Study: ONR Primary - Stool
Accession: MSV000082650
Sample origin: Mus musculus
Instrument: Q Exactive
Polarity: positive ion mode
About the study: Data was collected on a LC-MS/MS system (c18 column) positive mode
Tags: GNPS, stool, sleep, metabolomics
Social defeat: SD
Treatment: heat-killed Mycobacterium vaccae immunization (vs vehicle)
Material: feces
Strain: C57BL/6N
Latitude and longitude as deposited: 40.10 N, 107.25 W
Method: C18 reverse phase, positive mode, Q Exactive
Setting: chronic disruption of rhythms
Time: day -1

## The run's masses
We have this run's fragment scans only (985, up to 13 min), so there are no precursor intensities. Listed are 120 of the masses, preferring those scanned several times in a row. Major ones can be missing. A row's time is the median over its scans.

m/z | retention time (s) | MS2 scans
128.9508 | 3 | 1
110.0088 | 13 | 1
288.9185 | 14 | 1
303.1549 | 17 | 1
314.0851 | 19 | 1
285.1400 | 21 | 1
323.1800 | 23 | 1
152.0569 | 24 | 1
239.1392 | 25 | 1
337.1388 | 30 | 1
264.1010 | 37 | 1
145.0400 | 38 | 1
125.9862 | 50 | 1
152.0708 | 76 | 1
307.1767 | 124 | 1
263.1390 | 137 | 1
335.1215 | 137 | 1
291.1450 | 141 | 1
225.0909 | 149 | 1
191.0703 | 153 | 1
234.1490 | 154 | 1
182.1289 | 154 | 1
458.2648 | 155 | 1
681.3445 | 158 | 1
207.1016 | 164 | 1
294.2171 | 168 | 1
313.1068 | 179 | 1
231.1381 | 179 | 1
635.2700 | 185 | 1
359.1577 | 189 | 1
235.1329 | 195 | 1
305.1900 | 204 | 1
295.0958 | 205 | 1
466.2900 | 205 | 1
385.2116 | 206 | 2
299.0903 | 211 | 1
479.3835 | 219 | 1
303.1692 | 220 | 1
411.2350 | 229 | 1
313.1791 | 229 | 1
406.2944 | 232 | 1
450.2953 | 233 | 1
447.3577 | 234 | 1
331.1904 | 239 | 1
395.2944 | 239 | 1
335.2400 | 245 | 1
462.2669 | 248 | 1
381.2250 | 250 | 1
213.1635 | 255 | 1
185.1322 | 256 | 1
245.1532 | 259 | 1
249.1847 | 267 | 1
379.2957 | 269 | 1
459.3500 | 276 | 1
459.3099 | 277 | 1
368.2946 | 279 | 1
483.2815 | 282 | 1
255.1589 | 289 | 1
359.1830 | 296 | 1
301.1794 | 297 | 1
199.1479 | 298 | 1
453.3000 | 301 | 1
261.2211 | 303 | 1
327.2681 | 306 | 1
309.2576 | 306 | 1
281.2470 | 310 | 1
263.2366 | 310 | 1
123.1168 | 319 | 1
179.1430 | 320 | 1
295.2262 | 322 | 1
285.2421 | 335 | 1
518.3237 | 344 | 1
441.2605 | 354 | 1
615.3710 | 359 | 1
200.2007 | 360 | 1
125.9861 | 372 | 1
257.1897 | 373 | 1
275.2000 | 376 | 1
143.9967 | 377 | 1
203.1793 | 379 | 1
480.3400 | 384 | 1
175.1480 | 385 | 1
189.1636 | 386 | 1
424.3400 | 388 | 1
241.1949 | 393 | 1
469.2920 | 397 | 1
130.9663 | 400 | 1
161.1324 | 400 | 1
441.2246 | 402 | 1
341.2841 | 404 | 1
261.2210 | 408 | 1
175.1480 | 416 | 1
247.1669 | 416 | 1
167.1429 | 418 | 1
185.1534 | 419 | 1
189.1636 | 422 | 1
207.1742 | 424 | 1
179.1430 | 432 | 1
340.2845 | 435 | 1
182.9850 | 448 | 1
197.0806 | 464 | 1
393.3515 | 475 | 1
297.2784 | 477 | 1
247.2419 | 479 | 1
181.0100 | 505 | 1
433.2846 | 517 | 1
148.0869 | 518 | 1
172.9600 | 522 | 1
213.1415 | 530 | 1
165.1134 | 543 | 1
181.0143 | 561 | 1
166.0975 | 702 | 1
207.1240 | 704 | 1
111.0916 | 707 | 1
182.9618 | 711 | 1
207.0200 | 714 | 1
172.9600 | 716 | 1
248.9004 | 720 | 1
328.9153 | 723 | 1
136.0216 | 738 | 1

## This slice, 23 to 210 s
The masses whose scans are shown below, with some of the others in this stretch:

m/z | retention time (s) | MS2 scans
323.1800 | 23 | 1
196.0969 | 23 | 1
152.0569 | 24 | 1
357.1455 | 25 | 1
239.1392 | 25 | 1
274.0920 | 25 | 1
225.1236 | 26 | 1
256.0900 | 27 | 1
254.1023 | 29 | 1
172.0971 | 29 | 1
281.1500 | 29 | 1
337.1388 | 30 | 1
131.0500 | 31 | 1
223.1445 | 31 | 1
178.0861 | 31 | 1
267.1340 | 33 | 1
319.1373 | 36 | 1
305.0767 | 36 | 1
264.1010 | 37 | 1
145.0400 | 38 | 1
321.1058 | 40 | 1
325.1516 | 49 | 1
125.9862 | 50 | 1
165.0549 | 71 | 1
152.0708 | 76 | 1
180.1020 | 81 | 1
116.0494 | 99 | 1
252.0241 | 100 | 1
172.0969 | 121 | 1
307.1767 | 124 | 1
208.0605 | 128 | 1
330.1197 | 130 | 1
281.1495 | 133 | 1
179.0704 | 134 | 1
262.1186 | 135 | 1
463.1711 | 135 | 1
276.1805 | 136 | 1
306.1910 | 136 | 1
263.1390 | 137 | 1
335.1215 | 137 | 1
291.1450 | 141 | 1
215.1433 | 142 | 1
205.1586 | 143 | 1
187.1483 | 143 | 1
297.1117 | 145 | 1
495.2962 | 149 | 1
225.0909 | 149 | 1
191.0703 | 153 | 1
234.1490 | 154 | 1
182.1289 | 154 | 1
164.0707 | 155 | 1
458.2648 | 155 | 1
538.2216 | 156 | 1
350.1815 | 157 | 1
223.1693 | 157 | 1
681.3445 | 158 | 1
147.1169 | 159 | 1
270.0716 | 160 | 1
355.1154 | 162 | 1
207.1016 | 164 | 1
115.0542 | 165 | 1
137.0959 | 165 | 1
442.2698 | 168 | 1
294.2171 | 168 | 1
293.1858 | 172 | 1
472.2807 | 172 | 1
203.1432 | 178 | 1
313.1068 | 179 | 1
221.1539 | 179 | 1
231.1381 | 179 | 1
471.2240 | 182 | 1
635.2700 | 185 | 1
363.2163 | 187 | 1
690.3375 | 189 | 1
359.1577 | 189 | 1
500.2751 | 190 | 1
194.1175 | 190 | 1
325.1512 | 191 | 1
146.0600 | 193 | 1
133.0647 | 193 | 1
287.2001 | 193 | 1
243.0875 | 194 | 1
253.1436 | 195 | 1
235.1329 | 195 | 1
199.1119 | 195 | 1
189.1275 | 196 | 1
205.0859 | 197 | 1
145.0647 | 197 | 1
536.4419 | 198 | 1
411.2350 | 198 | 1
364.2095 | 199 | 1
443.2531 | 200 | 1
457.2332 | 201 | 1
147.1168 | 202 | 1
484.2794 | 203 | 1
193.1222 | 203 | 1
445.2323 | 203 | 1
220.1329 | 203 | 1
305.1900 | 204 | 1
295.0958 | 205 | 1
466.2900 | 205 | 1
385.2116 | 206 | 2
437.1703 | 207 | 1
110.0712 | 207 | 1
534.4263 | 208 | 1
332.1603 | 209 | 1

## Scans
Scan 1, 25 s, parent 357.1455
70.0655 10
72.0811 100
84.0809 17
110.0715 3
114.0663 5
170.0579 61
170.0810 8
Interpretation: By mass alone: 84.0809 C5H10N+, 72.0811 C4H10N+, 70.0655 C4H8N+. Commonly read as 84.0809 (lysine or pipecolate immonium), though other structures fit. Ranked ion formulas (unconfirmed): C19H21N2O5+, score 0.19.

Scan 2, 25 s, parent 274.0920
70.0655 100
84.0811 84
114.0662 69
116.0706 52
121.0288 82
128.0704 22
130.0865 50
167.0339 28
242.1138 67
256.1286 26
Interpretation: Best ion formula, uncertain: C11H16NO7+.
Possible structures for C11H17NO8 [M+H-H2O]+ (probability): 5-N-Acetyl-2-deoxy-2,3-didehydro-neuraminic acid, CC(=O)NC1C(O)C=C(C(=O)O)OC1C(O)C(O)CO, p=0.27 | not listed, p=0.73

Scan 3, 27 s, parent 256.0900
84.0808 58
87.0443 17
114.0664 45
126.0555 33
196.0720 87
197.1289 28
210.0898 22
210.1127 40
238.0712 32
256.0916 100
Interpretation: By mass alone: 126.0555 C6H8NO2+, 114.0664 C4H8N3O+, 87.0443 C4H7O2+.

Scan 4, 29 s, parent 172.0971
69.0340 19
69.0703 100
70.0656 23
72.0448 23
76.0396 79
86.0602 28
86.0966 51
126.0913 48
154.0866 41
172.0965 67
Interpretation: Likely formula C8H13NO3 ([M+H]+, ion C8H14NO3+).

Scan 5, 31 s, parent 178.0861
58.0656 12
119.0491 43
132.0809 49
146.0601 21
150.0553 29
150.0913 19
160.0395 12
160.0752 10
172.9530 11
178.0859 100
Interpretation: Fragment formulas: 150.0553 C8H8NO2+, 146.0601 C9H8NO+, 132.0809 C9H10N+, 119.0491 C8H7O+. Composition C10H12NO2+; not identified further.

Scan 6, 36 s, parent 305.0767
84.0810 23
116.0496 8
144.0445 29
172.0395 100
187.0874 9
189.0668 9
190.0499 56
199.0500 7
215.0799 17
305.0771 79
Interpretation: Peaks explained: 190.0499 C10H8NO3+, 172.0395 C10H6NO2+, 144.0445 C9H6NO+. Likely formula C14H12N2O6 ([M+H]+, ion C14H13N2O6+).
Possible structures for C14H12N2O6 [M+H]+ (probability): 2-(2-oxo-1,2-dihydroquinoline-4-carboxamido)succinic acid, O=C(O)CC(NC(=O)c1cc(O)nc2ccccc12)C(=O)O, p=0.25 | not listed, p=0.75

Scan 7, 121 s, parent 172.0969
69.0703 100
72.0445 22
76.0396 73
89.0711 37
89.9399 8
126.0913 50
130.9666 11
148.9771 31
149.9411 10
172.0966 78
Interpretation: Fragment formulas: 126.0913 C7H12NO+, 76.0396 C2H6NO2+, 69.0703 C5H9+. Composition C8H14NO3+; not identified further.

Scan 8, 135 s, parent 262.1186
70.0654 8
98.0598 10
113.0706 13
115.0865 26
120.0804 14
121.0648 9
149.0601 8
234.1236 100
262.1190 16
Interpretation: Best ion formula, uncertain: C13H16N3O3+.

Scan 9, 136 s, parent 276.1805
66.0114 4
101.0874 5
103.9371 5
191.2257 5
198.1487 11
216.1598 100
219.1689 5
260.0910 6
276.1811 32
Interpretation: Losses from the precursor: C2H4O2 to 216.1598. Composition C13H26NO5+; not identified further. This scan alone may not settle the call.

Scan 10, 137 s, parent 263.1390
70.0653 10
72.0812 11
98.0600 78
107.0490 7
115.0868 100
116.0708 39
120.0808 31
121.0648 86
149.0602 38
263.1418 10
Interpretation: Assigned ions: 121.0648 C8H9O+, 115.0868 C5H11N2O+, 98.0600 C5H8NO+. Best ion formula, uncertain: C14H19N2O3+. Class: Carboxylic acids and derivatives.

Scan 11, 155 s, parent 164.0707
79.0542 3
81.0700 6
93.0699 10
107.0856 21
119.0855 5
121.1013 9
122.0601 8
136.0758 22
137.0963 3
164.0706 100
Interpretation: Composition C9H10NO2+; not identified further.
Possible structures (probability): Tyrosine, NC(Cc1ccc(O)cc1)C(=O)O as [M+H-H2O]+, p=0.11 | 4-methyl-3a,7a-dihydroisoindole-1,3-dione, CC1=CC=CC2C(=O)NC(=O)C12 as [M+H]+, p=0.04 | not listed, p=0.85

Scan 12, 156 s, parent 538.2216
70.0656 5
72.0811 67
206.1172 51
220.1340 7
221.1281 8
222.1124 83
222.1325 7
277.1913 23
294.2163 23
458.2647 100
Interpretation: Likely formula C25H35N3O8S ([M+H]+, ion C25H36N3O8S+).

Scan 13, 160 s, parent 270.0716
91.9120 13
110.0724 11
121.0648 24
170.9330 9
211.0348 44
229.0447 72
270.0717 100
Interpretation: Fragment formulas: 229.0447 C8H9N2O6+, 211.0348 C8H7N2O5+, 121.0648 C8H9O+. Level 4: C10H11N3O6 | [M+H]+.

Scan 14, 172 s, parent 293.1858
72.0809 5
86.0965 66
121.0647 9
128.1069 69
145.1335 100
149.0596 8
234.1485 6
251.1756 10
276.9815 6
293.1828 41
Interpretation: Likely formula C16H24N2O3 ([M+H]+, ion C16H25N2O3+). Class: Phenols.
Possible structures for C16H24N2O3 [M+H]+ (probability): CC(=O)NCCCCCNC(=O)CCc1ccccc1O (in silico), p=0.14 | CC(=O)NCCCCCNC(=O)CCc1ccc(O)cc1 (in silico), p=0.03 | not listed, p=0.83

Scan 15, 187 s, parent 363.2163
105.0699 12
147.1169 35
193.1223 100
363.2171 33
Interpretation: Fragment formulas: 193.1223 C12H17O2+, 147.1169 C11H15+, 105.0699 C8H9+. Likely formula C21H30O5 ([M+H]+, ion C21H31O5+).

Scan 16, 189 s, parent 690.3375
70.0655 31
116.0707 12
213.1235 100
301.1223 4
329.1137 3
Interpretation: Best ion formula, uncertain: C30H52N5O11S+. This scan alone may not settle the call.

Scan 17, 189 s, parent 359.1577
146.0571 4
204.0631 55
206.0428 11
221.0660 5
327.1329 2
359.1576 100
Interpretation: Best ion formula, uncertain: C17H24N2NaO5+.

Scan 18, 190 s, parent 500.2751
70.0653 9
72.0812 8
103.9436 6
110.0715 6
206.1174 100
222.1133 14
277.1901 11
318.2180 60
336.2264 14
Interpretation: Likely formula C27H37N3O6 ([M+H]+, ion C27H38N3O6+).
Possible structures for C27H37N3O6 [M+H]+ (probability): CC(=O)NCCCCN(CCCNC(=O)CCc1ccc(O)cc1)C(=O)CCc1ccc(O)c(O)c1 (in silico), p=0.10 | CC(=O)NCCCCN(CCCNC(=O)CCc1ccc(O)cc1)C(=O)C(O)Cc1ccc(O)cc1 (in silico), p=0.06 | not listed, p=0.84

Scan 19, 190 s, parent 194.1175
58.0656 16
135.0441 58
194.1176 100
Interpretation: Losses from the precursor: C3H9N to 135.0441. Peaks explained: 135.0441 C8H7O2+, 58.0656 C3H8N+. Tentatively (4-carboxyphenyl)methyl-trimethylazanium, C[N+](C)(C)Cc1ccc(C(=O)O)cc1 (C11H16NO2, [M]+).
Possible structures for C11H16NO2 [M]+ (probability): (4-carboxyphenyl)methyl-trimethylazanium, C[N+](C)(C)Cc1ccc(C(=O)O)cc1, p=0.58 | (3-carboxyphenyl)methyl-trimethylazanium, C[N+](C)(C)Cc1cccc(C(=O)O)c1, p=0.06 | not listed, p=0.36

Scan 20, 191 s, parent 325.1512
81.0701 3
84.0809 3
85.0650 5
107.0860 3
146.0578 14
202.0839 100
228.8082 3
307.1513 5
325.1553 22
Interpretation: Composition C17H22N2NaO3+; not identified further. This scan alone may not settle the call.

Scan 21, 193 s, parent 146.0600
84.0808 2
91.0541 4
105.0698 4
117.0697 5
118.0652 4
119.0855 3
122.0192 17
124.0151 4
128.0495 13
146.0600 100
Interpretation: Losses from the precursor: H2O to 128.0495, CO to 118.0652. Composition C9H8NO+; not identified further.

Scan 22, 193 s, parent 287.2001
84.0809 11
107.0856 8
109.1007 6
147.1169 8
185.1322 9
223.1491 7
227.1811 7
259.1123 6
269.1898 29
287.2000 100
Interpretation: Losses from the precursor: H2O to 269.1898. By mass alone: 147.1169 C11H15+, 109.1007 C8H13+, 107.0856 C8H11+, 84.0809 C5H10N+. Commonly read as 84.0809 (lysine or pipecolate immonium), though other structures fit.

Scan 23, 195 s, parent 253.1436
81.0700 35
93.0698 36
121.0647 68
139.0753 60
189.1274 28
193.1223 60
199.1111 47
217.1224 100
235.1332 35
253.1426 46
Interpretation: Composition C14H21O4+; not identified further.

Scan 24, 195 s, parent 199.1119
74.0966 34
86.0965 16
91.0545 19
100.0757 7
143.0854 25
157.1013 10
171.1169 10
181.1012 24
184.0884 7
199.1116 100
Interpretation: Losses from the precursor: H2O to 181.1012, CO to 171.1169, C2H2O to 157.1013. By mass alone: 171.1169 C13H15+, 157.1013 C12H13+, 143.0854 C11H11+, 91.0545 C7H7+, 74.0966 C4H12N+. Commonly read as 91.0545 (benzyl or tropylium), though other structures fit.

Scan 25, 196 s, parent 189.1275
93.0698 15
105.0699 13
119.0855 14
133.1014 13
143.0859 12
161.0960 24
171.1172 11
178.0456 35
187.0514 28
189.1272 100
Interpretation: Losses from the precursor: H2O to 171.1172, C2H4 to 161.0960, C2H6O to 143.0859. Peaks explained: 161.0960 C11H13O+, 93.0698 C7H9+. Composition C13H17O+; not identified further.

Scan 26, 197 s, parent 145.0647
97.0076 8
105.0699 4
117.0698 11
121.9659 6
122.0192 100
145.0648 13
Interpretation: Losses from the precursor: CO to 117.0698. Composition C10H9O+; not identified further. This scan alone may not settle the call. Much of the strong signal is not assigned to this ion.

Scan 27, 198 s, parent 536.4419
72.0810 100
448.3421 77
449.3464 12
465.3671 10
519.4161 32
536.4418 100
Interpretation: Assigned ions: 519.4161 C31H55N2O4+, 448.3421 C27H46NO4+, 72.0810 C4H10N+. Composition C31H58N3O4+; not identified further.

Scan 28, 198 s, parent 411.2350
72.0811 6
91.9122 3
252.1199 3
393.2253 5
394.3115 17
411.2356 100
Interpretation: Losses from the precursor: H2O to 393.2253. Best ion formula, uncertain: C20H36NaO7+. This scan alone may not settle the call.

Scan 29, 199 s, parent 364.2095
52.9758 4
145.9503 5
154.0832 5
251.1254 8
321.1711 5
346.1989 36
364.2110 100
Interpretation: Losses from the precursor: H2O to 346.1989. Assigned ions: 346.1989 C18H29NNaO4+, 251.1254 C12H20NaO4+. Likely formula C18H31NO5 ([M+Na]+, ion C18H31NNaO5+).

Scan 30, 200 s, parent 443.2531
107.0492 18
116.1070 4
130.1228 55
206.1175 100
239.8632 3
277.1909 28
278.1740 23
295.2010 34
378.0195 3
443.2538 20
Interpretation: Likely formula C25H34N2O5 ([M+H]+, ion C25H35N2O5+).
Possible structures for C25H34N2O5 [M+H]+ (probability): O=C(CCc1ccc(O)cc1)NCCCN(CCCCO)C(=O)CCc1ccc(O)cc1 (in silico), p=0.18 | not listed, p=0.82

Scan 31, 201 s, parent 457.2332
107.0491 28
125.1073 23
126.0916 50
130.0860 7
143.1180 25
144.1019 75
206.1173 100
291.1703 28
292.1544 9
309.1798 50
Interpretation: Peaks explained: 309.1798 C16H25N2O4+, 206.1173 C12H16NO2+, 144.1019 C7H14NO2+. Best ion formula, uncertain: C25H33N2O6+.
Possible structures for C25H32N2O6 [M+H]+ (probability): O=C(O)CCCN(CCCNC(=O)CCc1ccc(O)cc1)C(=O)CCc1ccc(O)cc1 (in silico), p=0.12 | not listed, p=0.88

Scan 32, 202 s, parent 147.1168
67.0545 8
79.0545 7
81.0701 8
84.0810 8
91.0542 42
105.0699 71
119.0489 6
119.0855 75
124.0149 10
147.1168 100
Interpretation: Losses from the precursor: C2H4 to 119.0855, C3H6 to 105.0699, C4H8 to 91.0542. By mass alone: 119.0855 C9H11+, 105.0699 C8H9+, 91.0542 C7H7+, 81.0701 C6H9+, 67.0545 C5H7+. Commonly read as 91.0542 (benzyl or tropylium), though other structures fit.

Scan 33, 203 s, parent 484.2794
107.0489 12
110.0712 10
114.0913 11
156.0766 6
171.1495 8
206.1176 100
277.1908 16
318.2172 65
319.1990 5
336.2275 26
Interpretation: Tentatively CC(=O)NCCCCN(CCCNC(=O)CCc1ccc(O)cc1)C(=O)CCc1ccc(O)cc1 (C27H37N3O5, [M+H]+). Class: Phenols.
Possible structures for C27H37N3O5 [M+H]+ (probability): CC(=O)NCCCCN(CCCNC(=O)CCc1ccc(O)cc1)C(=O)CCc1ccc(O)cc1, p=0.66 | not listed, p=0.34

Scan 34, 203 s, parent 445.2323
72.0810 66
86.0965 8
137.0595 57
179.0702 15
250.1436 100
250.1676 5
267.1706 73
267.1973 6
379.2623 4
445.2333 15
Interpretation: Fragments: 267.1706 C14H23N2O3+, 250.1436 C14H20NO3+, 137.0595 C8H9O2+, 72.0810 C4H10N+. Tentatively JBIR-94, COc1cc(CCC(=O)NCCCCNC(=O)CCc2ccc(O)c(OC)c2)ccc1O (C24H32N2O6, [M+H]+). Class: Phenols.
Possible structures for C24H32N2O6 [M+H]+ (probability): JBIR-94, COc1cc(CCC(=O)NCCCCNC(=O)CCc2ccc(O)c(OC)c2)ccc1O, p=0.69 | not listed, p=0.31

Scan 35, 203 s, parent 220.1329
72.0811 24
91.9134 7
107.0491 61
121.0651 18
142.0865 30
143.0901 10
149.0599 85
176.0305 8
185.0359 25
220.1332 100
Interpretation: Losses from the precursor: C6H6 to 142.0865. Fragment formulas: 149.0599 C9H9O2+, 142.0865 C7H12NO2+, 121.0651 C8H9O+, 107.0491 C7H7O+, 72.0811 C4H10N+. Likely formula C13H17NO2 ([M+H]+, ion C13H18NO2+).

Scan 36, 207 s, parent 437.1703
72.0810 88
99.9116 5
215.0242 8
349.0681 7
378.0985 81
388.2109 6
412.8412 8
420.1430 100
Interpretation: Peaks explained: 420.1430 C24H22NO6+, 378.0985 C21H16NO6+, 72.0810 C4H10N+. Best ion formula, uncertain: C24H25N2O6+.

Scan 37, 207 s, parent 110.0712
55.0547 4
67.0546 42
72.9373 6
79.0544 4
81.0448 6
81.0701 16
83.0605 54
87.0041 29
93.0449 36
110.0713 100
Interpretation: Likely formula C5H7N3 ([M+H]+, ion C5H8N3+).
Possible structures for C5H7N3 [M+H]+ (probability): 3,4-diaminopyridine, N=c1cc[nH]cc1N, p=0.21 | 2-(1H-imidazol-5-yl)ethenamine, NC=Cc1cnc[nH]1, p=0.07 | not listed, p=0.72

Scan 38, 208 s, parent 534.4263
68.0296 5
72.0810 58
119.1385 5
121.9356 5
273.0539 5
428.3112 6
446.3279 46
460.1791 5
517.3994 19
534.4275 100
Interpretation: Composition C31H56N3O4+; not identified further. Class: Steroids and steroid derivatives.

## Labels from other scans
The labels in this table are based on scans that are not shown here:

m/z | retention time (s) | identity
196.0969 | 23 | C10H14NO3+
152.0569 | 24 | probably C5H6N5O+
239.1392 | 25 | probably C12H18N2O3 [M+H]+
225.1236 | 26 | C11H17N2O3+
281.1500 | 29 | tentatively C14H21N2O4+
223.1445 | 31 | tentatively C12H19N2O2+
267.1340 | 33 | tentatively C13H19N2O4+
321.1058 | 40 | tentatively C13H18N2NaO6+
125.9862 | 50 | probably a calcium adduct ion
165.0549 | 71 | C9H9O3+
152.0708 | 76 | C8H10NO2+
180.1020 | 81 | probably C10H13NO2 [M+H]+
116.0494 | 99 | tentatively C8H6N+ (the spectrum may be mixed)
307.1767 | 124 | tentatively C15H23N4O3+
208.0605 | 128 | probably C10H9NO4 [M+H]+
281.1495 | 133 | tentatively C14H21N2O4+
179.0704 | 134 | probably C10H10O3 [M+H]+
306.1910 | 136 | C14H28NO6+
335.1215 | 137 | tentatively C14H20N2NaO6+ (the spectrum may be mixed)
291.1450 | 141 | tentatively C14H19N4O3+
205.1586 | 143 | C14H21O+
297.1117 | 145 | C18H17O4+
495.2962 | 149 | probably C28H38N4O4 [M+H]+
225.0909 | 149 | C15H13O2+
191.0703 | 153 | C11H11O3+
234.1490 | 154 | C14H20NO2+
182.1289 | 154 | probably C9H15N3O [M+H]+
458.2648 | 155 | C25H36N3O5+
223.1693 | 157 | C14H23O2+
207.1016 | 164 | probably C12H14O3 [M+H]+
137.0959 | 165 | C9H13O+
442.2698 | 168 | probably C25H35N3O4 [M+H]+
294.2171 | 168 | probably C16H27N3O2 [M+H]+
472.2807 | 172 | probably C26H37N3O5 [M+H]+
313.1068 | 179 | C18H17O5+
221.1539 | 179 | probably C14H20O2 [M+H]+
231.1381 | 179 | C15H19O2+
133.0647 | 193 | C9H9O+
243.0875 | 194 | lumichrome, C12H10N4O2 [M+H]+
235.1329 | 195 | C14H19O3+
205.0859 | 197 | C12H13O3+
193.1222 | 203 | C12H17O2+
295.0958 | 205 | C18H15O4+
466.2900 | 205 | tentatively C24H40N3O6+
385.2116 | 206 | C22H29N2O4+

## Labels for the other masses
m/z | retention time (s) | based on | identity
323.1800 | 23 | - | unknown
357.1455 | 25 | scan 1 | unknown
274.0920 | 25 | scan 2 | tentatively C11H16NO7+
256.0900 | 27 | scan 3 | unknown
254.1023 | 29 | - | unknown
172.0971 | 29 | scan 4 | probably C8H13NO3 [M+H]+
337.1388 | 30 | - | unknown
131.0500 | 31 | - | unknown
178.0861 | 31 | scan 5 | C10H12NO2+
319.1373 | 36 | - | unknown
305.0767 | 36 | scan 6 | probably C14H12N2O6 [M+H]+
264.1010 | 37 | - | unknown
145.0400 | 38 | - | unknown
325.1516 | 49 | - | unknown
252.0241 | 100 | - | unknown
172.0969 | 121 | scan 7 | C8H14NO3+
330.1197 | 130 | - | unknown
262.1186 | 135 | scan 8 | tentatively C13H16N3O3+
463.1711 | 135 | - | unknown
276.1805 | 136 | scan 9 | probably C13H26NO5+
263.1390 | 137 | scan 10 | tentatively C14H19N2O3+
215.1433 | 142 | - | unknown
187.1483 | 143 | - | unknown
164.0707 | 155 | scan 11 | C9H10NO2+
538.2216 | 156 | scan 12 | probably C25H35N3O8S [M+H]+
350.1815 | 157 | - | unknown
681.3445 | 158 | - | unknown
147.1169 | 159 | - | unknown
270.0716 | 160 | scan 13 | probably C10H11N3O6 [M+H]+
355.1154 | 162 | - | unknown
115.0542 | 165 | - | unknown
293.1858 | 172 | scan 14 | probably C16H24N2O3 [M+H]+
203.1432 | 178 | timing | probably [M+H-H2O]+ of the molecule that gives 221.1539 (C14H20O2)
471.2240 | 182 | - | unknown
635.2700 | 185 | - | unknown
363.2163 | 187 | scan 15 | probably C21H30O5 [M+H]+
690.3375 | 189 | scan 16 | tentatively C30H52N5O11S+
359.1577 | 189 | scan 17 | tentatively C17H24N2NaO5+
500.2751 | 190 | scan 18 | probably C27H37N3O6 [M+H]+
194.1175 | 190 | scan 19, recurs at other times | tentatively (4-carboxyphenyl)methyl-trimethylazanium, C11H16NO2 [M]+, usually a lab contaminant (perhaps background, or a peak's tail)
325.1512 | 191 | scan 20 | probably C17H22N2NaO3+
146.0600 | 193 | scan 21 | probably C9H8NO+
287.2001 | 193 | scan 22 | unknown
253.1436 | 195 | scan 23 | C14H21O4+
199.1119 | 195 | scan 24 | unknown
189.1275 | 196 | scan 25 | C13H17O+
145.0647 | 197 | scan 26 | probably C10H9O+ (the spectrum may be mixed)
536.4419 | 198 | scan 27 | C31H58N3O4+
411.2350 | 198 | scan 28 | tentatively C20H36NaO7+
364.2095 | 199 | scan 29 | probably C18H31NO5 [M+Na]+
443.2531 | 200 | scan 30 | probably C25H34N2O5 [M+H]+
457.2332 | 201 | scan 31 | tentatively C25H33N2O6+
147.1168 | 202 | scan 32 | unknown
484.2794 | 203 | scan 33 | tentatively CC(=O)NCCCCN(CCCNC(=O)CCc1ccc(O)cc1)C(=O)CCc1ccc(O)cc1, C27H37N3O5 [M+H]+
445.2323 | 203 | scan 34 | tentatively JBIR-94, C24H32N2O6 [M+H]+
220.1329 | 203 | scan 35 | probably C13H17NO2 [M+H]+
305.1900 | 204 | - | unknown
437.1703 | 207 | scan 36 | tentatively C24H25N2O6+
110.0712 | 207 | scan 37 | probably C5H7N3 [M+H]+
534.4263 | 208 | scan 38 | C31H56N3O4+
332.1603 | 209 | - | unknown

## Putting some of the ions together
- At 179 s, 2 masses probably come from one molecule, C14H20O2: 221.1539 [M+H]+ and 203.1432 [M+H-H2O]+.